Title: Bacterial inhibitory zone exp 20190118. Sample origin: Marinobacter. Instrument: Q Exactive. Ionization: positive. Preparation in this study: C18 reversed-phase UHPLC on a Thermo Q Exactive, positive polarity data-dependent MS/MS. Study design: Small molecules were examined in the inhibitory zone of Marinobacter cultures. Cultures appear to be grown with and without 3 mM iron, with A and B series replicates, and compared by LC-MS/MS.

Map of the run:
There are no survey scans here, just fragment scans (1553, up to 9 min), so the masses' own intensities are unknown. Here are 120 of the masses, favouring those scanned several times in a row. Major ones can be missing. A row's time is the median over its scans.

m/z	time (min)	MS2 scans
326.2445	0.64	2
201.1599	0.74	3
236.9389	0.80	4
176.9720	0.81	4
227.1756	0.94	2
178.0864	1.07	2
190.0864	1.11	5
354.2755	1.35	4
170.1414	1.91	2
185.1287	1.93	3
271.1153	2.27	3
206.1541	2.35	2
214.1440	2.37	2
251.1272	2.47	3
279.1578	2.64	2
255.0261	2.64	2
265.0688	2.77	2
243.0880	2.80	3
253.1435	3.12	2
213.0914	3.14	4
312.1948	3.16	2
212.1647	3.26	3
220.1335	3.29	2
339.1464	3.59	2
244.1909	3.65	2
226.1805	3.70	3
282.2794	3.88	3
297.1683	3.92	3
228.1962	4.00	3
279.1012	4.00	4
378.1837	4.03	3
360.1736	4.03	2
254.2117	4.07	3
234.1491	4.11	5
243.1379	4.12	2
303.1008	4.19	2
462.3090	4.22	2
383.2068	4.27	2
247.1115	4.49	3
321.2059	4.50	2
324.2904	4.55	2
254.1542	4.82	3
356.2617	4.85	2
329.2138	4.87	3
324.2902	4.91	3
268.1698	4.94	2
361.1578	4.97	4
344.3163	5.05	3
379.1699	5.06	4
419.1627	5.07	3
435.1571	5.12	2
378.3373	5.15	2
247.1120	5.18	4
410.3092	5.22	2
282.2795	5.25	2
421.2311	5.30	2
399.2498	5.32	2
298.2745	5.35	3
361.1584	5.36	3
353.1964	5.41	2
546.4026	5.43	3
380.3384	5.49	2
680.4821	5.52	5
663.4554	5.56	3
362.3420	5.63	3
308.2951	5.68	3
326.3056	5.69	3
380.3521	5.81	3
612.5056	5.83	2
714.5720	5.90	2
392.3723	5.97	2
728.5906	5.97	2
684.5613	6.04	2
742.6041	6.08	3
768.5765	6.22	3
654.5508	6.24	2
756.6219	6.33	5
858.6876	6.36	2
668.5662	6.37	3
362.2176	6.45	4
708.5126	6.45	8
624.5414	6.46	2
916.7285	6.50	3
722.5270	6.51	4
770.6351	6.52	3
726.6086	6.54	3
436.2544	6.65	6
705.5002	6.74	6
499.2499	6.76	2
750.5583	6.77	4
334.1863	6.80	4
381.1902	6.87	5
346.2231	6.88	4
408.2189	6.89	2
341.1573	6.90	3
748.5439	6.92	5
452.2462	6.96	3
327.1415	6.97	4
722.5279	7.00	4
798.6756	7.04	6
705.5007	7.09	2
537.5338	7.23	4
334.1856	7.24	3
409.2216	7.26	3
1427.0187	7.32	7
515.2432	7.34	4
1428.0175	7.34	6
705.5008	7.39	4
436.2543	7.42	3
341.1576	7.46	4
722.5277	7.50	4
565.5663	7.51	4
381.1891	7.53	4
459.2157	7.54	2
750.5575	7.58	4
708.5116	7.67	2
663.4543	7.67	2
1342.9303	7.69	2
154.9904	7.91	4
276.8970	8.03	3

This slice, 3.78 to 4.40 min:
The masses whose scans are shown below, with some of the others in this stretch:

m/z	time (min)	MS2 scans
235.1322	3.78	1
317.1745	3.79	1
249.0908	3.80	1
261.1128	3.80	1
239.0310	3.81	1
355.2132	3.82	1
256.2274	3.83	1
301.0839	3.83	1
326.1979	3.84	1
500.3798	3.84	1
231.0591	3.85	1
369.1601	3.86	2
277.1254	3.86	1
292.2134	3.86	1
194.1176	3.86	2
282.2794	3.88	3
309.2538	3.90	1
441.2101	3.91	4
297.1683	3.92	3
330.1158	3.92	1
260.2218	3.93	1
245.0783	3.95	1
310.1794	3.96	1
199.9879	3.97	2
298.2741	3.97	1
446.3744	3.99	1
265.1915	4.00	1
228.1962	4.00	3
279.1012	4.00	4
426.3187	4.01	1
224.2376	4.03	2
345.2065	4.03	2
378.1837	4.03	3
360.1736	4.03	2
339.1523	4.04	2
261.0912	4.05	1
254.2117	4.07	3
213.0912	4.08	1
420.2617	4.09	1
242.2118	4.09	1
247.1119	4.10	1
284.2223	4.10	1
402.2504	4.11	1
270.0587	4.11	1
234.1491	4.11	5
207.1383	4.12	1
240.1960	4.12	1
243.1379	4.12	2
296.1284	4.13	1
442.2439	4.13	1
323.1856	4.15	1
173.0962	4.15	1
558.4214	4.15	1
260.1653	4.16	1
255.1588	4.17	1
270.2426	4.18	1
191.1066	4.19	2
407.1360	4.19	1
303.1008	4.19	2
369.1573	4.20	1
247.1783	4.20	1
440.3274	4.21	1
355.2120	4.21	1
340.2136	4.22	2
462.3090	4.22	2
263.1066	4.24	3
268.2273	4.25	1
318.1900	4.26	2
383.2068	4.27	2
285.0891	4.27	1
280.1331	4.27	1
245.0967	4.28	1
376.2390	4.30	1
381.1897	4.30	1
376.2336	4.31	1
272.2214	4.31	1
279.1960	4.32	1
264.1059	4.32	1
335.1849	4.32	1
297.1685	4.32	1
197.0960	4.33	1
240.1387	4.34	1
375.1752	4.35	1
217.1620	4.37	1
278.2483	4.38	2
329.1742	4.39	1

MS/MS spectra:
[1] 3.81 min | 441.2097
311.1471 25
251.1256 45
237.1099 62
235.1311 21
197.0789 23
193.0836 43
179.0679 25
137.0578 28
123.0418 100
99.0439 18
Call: Ion C20H34NaO9+, likely [M+Na]+ of C20H34O9; structure open. Confidence 0.82.

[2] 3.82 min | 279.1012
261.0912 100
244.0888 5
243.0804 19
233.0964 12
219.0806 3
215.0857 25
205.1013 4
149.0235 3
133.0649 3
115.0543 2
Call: Mass differences fit H2O to 261.0912, 2 H2O to 243.0804, CH2O2 to 233.0964, CH2O2 + H2O to 215.0857. Ion C18H15O3+, likely [M+H]+ of C18H14O3; structure open. Confidence 0.89.

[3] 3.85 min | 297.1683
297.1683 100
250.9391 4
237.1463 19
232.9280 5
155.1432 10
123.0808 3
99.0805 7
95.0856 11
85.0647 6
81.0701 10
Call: Mass differences fit C2H4O2 to 237.1463. Tentative composition C16H25O5+. This spectrum alone may not be enough to confirm it. Confidence 0.76.

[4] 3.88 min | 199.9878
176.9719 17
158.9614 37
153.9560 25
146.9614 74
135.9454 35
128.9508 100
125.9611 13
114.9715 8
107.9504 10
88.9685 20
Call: Reads as inorganic or metal-containing ion. Confidence 0.80.

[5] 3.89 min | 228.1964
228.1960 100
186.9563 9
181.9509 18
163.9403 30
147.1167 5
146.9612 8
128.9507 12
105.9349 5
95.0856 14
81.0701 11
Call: Ion formula C13H26NO2+; adduct and structure open.

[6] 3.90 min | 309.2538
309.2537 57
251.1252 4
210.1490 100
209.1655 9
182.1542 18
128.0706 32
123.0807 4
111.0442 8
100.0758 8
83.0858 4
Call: Ion C18H33N2O2+, likely [M+H]+ of C18H32N2O2; structure open. Confidence 0.95.
Possible structures for C18H32N2O2 [M+H]+ (probability): N,N'-dicyclohexylhexanediamide, O=C(CCCCC(=O)NC1CCCCC1)NC1CCCCC1 (0.48); N,N'-bis[(E)-hex-1-enyl]hexanediamide, CCCCC=CNC(=O)CCCCC(=O)NC=CCCCC (0.03); none of these (0.49)

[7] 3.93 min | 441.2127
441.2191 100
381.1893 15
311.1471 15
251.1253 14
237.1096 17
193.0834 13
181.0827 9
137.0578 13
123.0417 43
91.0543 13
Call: Low-mass fragments fit 91.0543 C7H7+.

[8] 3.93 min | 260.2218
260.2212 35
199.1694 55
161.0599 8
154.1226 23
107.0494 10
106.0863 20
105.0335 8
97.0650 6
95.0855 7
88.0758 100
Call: Ion C14H30NO3+, likely [M+H]+ of C14H29NO3; structure open. Confidence 0.91.
Possible structures for C14H29NO3 [M+H]+ (probability): N,N-bis(2-hydroxyethyl)decanamide, CCCCCCCCCC(=O)N(CCO)CCO (0.37); 2-(2-hydroxyethylamino)ethyl decanoate, CCCCCCCCCC(=O)OCCNCCO (0.08); none of these (0.55)

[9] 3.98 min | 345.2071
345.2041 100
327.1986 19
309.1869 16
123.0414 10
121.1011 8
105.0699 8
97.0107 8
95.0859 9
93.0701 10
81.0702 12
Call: Mass differences fit 2 H2O to 309.1869. Ion formula C21H29O4+; adduct and structure open. This scan alone may not settle the call. Confidence 0.98.

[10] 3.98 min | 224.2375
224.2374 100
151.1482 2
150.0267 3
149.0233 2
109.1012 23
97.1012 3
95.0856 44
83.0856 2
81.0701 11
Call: Ion formula C15H30N+; adduct and structure open. Confidence 1.00.

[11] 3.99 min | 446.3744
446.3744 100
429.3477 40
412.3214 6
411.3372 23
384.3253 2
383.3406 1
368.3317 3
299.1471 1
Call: Ion formula C27H48N3O2+; adduct and structure open. Confidence 0.99.

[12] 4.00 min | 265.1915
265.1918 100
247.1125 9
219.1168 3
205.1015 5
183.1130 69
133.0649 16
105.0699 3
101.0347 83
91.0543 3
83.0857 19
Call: Ion formula C15H25N2O2+; adduct and structure open. Confidence 0.97.

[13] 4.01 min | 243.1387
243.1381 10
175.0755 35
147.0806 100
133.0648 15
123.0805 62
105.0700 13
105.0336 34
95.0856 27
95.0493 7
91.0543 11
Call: Ion formula C16H19O2+; adduct and structure open. Confidence 0.91.

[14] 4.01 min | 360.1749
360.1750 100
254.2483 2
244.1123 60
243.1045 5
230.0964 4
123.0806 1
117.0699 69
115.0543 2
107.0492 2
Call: Ion C27H22N+, likely [M+H]+ of C27H21N; structure open. Confidence 0.74.

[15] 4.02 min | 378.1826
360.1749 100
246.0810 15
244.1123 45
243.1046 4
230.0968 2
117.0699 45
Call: Low-mass fragments fit 117.0699 C9H9+. Candidate ion formulas, none certain: C19H28N3O3S+, score 0.15.

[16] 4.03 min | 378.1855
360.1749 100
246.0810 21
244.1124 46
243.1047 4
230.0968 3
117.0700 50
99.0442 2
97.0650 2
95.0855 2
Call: Mass differences fit H2O to 360.1749. Tentative composition C27H24NO+. This ion alone may not settle the call. Confidence 0.71.

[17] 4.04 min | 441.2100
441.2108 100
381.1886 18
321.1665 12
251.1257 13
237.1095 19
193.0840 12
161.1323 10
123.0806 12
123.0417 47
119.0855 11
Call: Mass differences fit C2H4O2 to 381.1886. Ion C20H34NaO9+, likely [M+Na]+ of C20H34O9; structure open. This scan alone may not settle the call. Confidence 0.76.

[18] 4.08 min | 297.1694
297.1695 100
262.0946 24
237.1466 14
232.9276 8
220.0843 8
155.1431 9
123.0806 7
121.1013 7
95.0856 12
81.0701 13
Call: Low-mass fragments fit 155.1431 C10H19O+, 123.0806 C8H11O+, 121.1013 C9H13+, 95.0856 C7H11+, 81.0701 C6H9+.

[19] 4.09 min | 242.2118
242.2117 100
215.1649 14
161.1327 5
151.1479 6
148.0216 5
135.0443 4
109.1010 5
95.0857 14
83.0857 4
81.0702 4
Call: Ion formula C14H28NO2+; adduct and structure open. Confidence 0.95.

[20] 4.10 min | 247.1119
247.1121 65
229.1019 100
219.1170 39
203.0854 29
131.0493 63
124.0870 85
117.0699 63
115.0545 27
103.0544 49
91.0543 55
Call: Mass differences fit H2O to 229.1019, CO to 219.1170. Ion C18H15O+, likely [M+H]+ of C18H14O; structure open. Confidence 0.84.

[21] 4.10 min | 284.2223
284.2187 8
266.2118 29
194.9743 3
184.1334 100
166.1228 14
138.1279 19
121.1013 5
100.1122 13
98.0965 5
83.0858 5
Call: Ion C16H30NO3+, likely [M+H]+ of C16H29NO3; structure open. Confidence 0.97.
Possible structures for C16H29NO3 [M+H]+ (probability): O=C(O)CCCCCCCCC(=O)NC1CCCCC1 (in silico) (0.19); none of these (0.81)

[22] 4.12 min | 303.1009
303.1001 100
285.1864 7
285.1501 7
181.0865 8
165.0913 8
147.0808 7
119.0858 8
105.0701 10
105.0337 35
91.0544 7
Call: Low-mass fragments fit 119.0858 C9H11+, 105.0701 C8H9+, 91.0544 C7H7+. Candidate ion formulas, none certain: C20H15O3+, score 0.62; C12H19N2O5S+, score 0.25.

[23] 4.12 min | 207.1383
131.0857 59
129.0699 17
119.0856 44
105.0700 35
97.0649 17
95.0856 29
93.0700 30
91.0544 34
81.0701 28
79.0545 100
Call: Ion formula C13H19O2+; adduct and structure open. Confidence 1.00.

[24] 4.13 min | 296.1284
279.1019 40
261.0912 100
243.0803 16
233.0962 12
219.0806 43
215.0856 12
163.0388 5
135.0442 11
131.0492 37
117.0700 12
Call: Ion formula C18H18NO3+; adduct and structure open. Confidence 1.00.

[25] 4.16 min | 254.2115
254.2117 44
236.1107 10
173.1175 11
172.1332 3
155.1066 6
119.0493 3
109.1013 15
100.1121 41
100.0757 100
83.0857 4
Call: Ion formula C15H28NO2+; adduct and structure open. This scan alone may not settle the call. Confidence 0.96.

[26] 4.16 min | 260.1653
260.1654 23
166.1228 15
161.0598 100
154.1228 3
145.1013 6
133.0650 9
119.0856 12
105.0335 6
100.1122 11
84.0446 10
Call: Tentative composition C16H22NO2+. Confidence 0.63.

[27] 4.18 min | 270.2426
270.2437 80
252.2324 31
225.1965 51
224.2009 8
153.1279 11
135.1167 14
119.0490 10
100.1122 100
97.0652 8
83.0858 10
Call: Ion formula C16H32NO2+; adduct and structure open. Confidence 0.98.

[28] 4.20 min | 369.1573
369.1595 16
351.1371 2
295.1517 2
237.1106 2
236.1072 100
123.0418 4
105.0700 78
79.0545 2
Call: Tentative composition C24H21N2O2+. Confidence 0.54.
Possible structures for C24H20N2O2 [M+H]+ (probability): O=C1c2ccccc2CN1Cc1cccc(CN2Cc3ccccc3C2=O)c1 (0.35); none of these (0.65)

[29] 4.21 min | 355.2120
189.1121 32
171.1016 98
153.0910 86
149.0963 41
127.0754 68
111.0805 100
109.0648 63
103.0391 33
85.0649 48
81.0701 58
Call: Ion C19H31O6+, likely [M+H]+ of C19H30O6; structure open. Confidence 0.94.

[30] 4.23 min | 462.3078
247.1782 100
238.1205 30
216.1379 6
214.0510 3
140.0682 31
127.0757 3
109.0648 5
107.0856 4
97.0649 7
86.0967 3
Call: Tentative composition C27H41N3NaO2+. Confidence 0.65.

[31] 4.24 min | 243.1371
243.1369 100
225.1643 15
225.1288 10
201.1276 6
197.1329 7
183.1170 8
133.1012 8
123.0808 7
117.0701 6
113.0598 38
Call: Mass differences fit C2H2O to 201.1276, C2H4O2 to 183.1170. Tentative composition C16H19O2+. Confidence 0.84.

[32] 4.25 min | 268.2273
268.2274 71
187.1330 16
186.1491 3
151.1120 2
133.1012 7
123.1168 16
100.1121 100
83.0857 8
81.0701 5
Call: Ion formula C16H30NO2+; adduct and structure open. Confidence 1.00.

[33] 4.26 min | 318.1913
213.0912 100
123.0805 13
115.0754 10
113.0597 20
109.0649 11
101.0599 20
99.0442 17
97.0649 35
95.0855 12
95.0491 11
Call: Ion C15H28NO6+, likely [M+NH4]+ of C15H24O6; structure open. This scan alone may not settle the call. Confidence 0.79.

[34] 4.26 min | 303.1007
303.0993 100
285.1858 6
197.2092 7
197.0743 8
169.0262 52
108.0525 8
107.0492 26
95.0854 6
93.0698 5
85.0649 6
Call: Low-mass fragments fit 107.0492 C7H7O+, 95.0854 C7H11+, 93.0698 C7H9+, 85.0649 C5H9O+.

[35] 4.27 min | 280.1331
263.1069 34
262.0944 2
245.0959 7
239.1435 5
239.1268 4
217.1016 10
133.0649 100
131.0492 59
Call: Tentative composition C18H18NO2+. Confidence 0.61.

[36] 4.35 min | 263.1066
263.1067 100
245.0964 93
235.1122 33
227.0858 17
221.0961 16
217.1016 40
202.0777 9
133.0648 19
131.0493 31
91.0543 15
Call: Ion formula C18H15O2+; adduct and structure open. Confidence 1.00.

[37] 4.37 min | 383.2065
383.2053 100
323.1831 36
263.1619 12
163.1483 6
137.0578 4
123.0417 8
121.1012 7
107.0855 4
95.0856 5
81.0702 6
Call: Low-mass fragments fit 163.1483 C12H19+, 121.1012 C9H13+, 107.0855 C8H11+, 95.0856 C7H11+, 81.0702 C6H9+.

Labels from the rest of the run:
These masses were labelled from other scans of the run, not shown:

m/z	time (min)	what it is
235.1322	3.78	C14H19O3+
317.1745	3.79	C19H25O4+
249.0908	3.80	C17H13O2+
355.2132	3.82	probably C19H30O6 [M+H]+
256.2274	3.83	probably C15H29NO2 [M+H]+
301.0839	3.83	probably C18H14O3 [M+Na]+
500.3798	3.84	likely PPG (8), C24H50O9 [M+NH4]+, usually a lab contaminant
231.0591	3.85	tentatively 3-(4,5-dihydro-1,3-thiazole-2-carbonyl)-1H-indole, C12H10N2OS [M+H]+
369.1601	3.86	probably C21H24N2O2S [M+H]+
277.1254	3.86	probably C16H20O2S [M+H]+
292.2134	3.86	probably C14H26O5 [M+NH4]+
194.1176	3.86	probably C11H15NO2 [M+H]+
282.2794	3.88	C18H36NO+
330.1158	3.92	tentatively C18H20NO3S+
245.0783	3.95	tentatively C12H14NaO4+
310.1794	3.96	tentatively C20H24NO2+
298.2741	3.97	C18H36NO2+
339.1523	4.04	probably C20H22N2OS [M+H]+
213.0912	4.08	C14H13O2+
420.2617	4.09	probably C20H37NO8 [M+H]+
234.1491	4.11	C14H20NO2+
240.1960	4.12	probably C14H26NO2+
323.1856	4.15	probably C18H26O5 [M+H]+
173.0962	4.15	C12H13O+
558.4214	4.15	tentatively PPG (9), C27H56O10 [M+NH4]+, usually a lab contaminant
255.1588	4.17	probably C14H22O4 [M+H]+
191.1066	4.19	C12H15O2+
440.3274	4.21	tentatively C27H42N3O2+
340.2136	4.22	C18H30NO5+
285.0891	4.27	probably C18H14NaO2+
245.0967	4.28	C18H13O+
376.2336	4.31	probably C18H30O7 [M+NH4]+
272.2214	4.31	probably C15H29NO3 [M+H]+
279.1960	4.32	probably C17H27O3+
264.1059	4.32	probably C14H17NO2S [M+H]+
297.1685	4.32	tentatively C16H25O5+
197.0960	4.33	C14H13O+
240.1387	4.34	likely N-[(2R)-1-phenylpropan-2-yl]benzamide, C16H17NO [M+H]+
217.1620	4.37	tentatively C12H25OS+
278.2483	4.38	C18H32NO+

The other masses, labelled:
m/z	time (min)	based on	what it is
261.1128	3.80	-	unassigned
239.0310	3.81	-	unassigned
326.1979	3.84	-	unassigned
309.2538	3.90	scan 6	probably C18H32N2O2 [M+H]+
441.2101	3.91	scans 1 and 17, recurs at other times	probably C20H34O9 [M+Na]+ (perhaps background, or a peak's tail)
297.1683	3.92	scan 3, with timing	tentatively C16H25O5+, though it may just be [M+Na]+ of the molecule that gives 292.2134 (C14H26O5)
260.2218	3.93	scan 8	probably C14H29NO3 [M+H]+
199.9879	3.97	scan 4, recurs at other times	probably an inorganic or metal-containing ion (perhaps background, or a peak's tail)
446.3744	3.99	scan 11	C27H48N3O2+
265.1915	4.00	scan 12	C15H25N2O2+
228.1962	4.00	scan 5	probably C13H26NO2+
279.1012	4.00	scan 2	probably C18H14O3 [M+H]+
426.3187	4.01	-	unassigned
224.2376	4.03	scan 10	C15H30N+
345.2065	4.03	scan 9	probably C21H29O4+
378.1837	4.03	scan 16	tentatively C27H24NO+
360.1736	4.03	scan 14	probably C27H21N [M+H]+
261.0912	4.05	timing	probably [M+H-H2O]+ of the molecule that gives 279.1012 (C18H14O3)
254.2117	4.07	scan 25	probably C15H28NO2+
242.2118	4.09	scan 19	C14H28NO2+
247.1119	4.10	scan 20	probably C18H14O [M+H]+
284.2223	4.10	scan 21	probably C16H29NO3 [M+H]+
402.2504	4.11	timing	probably [M+H-H2O]+ of the molecule that gives 420.2617 (C20H37NO8)
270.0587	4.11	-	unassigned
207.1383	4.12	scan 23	C13H19O2+
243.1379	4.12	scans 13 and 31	C16H19O2+
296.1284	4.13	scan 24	C18H18NO3+
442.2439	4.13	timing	probably [M+Na]+ of the molecule that gives 420.2617 (C20H37NO8)
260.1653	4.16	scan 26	tentatively C16H22NO2+
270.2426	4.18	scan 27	C16H32NO2+
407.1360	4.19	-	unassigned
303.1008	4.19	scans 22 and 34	unassigned
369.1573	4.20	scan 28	tentatively C24H21N2O2+
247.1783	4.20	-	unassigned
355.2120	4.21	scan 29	probably C19H30O6 [M+H]+
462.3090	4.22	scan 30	tentatively C27H41N3NaO2+
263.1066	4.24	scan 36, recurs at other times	C18H15O2+ (perhaps background, or a peak's tail)
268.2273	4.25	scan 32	C16H30NO2+
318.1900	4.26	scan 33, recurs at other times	probably C15H24O6 [M+NH4]+ (perhaps background, or a peak's tail)
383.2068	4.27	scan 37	unassigned
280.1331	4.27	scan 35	tentatively C18H18NO2+
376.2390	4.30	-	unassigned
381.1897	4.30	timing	probably [M+Na]+ of the molecule that gives 376.2336 (C18H30O7)
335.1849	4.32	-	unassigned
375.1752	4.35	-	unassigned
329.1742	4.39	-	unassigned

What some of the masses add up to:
- At 4.00 min, 2 masses probably come from one molecule, C18H14O3: 279.1012 [M+H]+ and 261.0912 [M+H-H2O]+.
- At 4.09 min, 3 masses probably come from one molecule, C20H37NO8: 420.2617 [M+H]+, 442.2439 [M+Na]+ and 402.2504 [M+H-H2O]+.
- At 4.31 min, 2 masses probably come from one molecule, C18H30O7: 376.2336 [M+NH4]+ and 381.1897 [M+Na]+.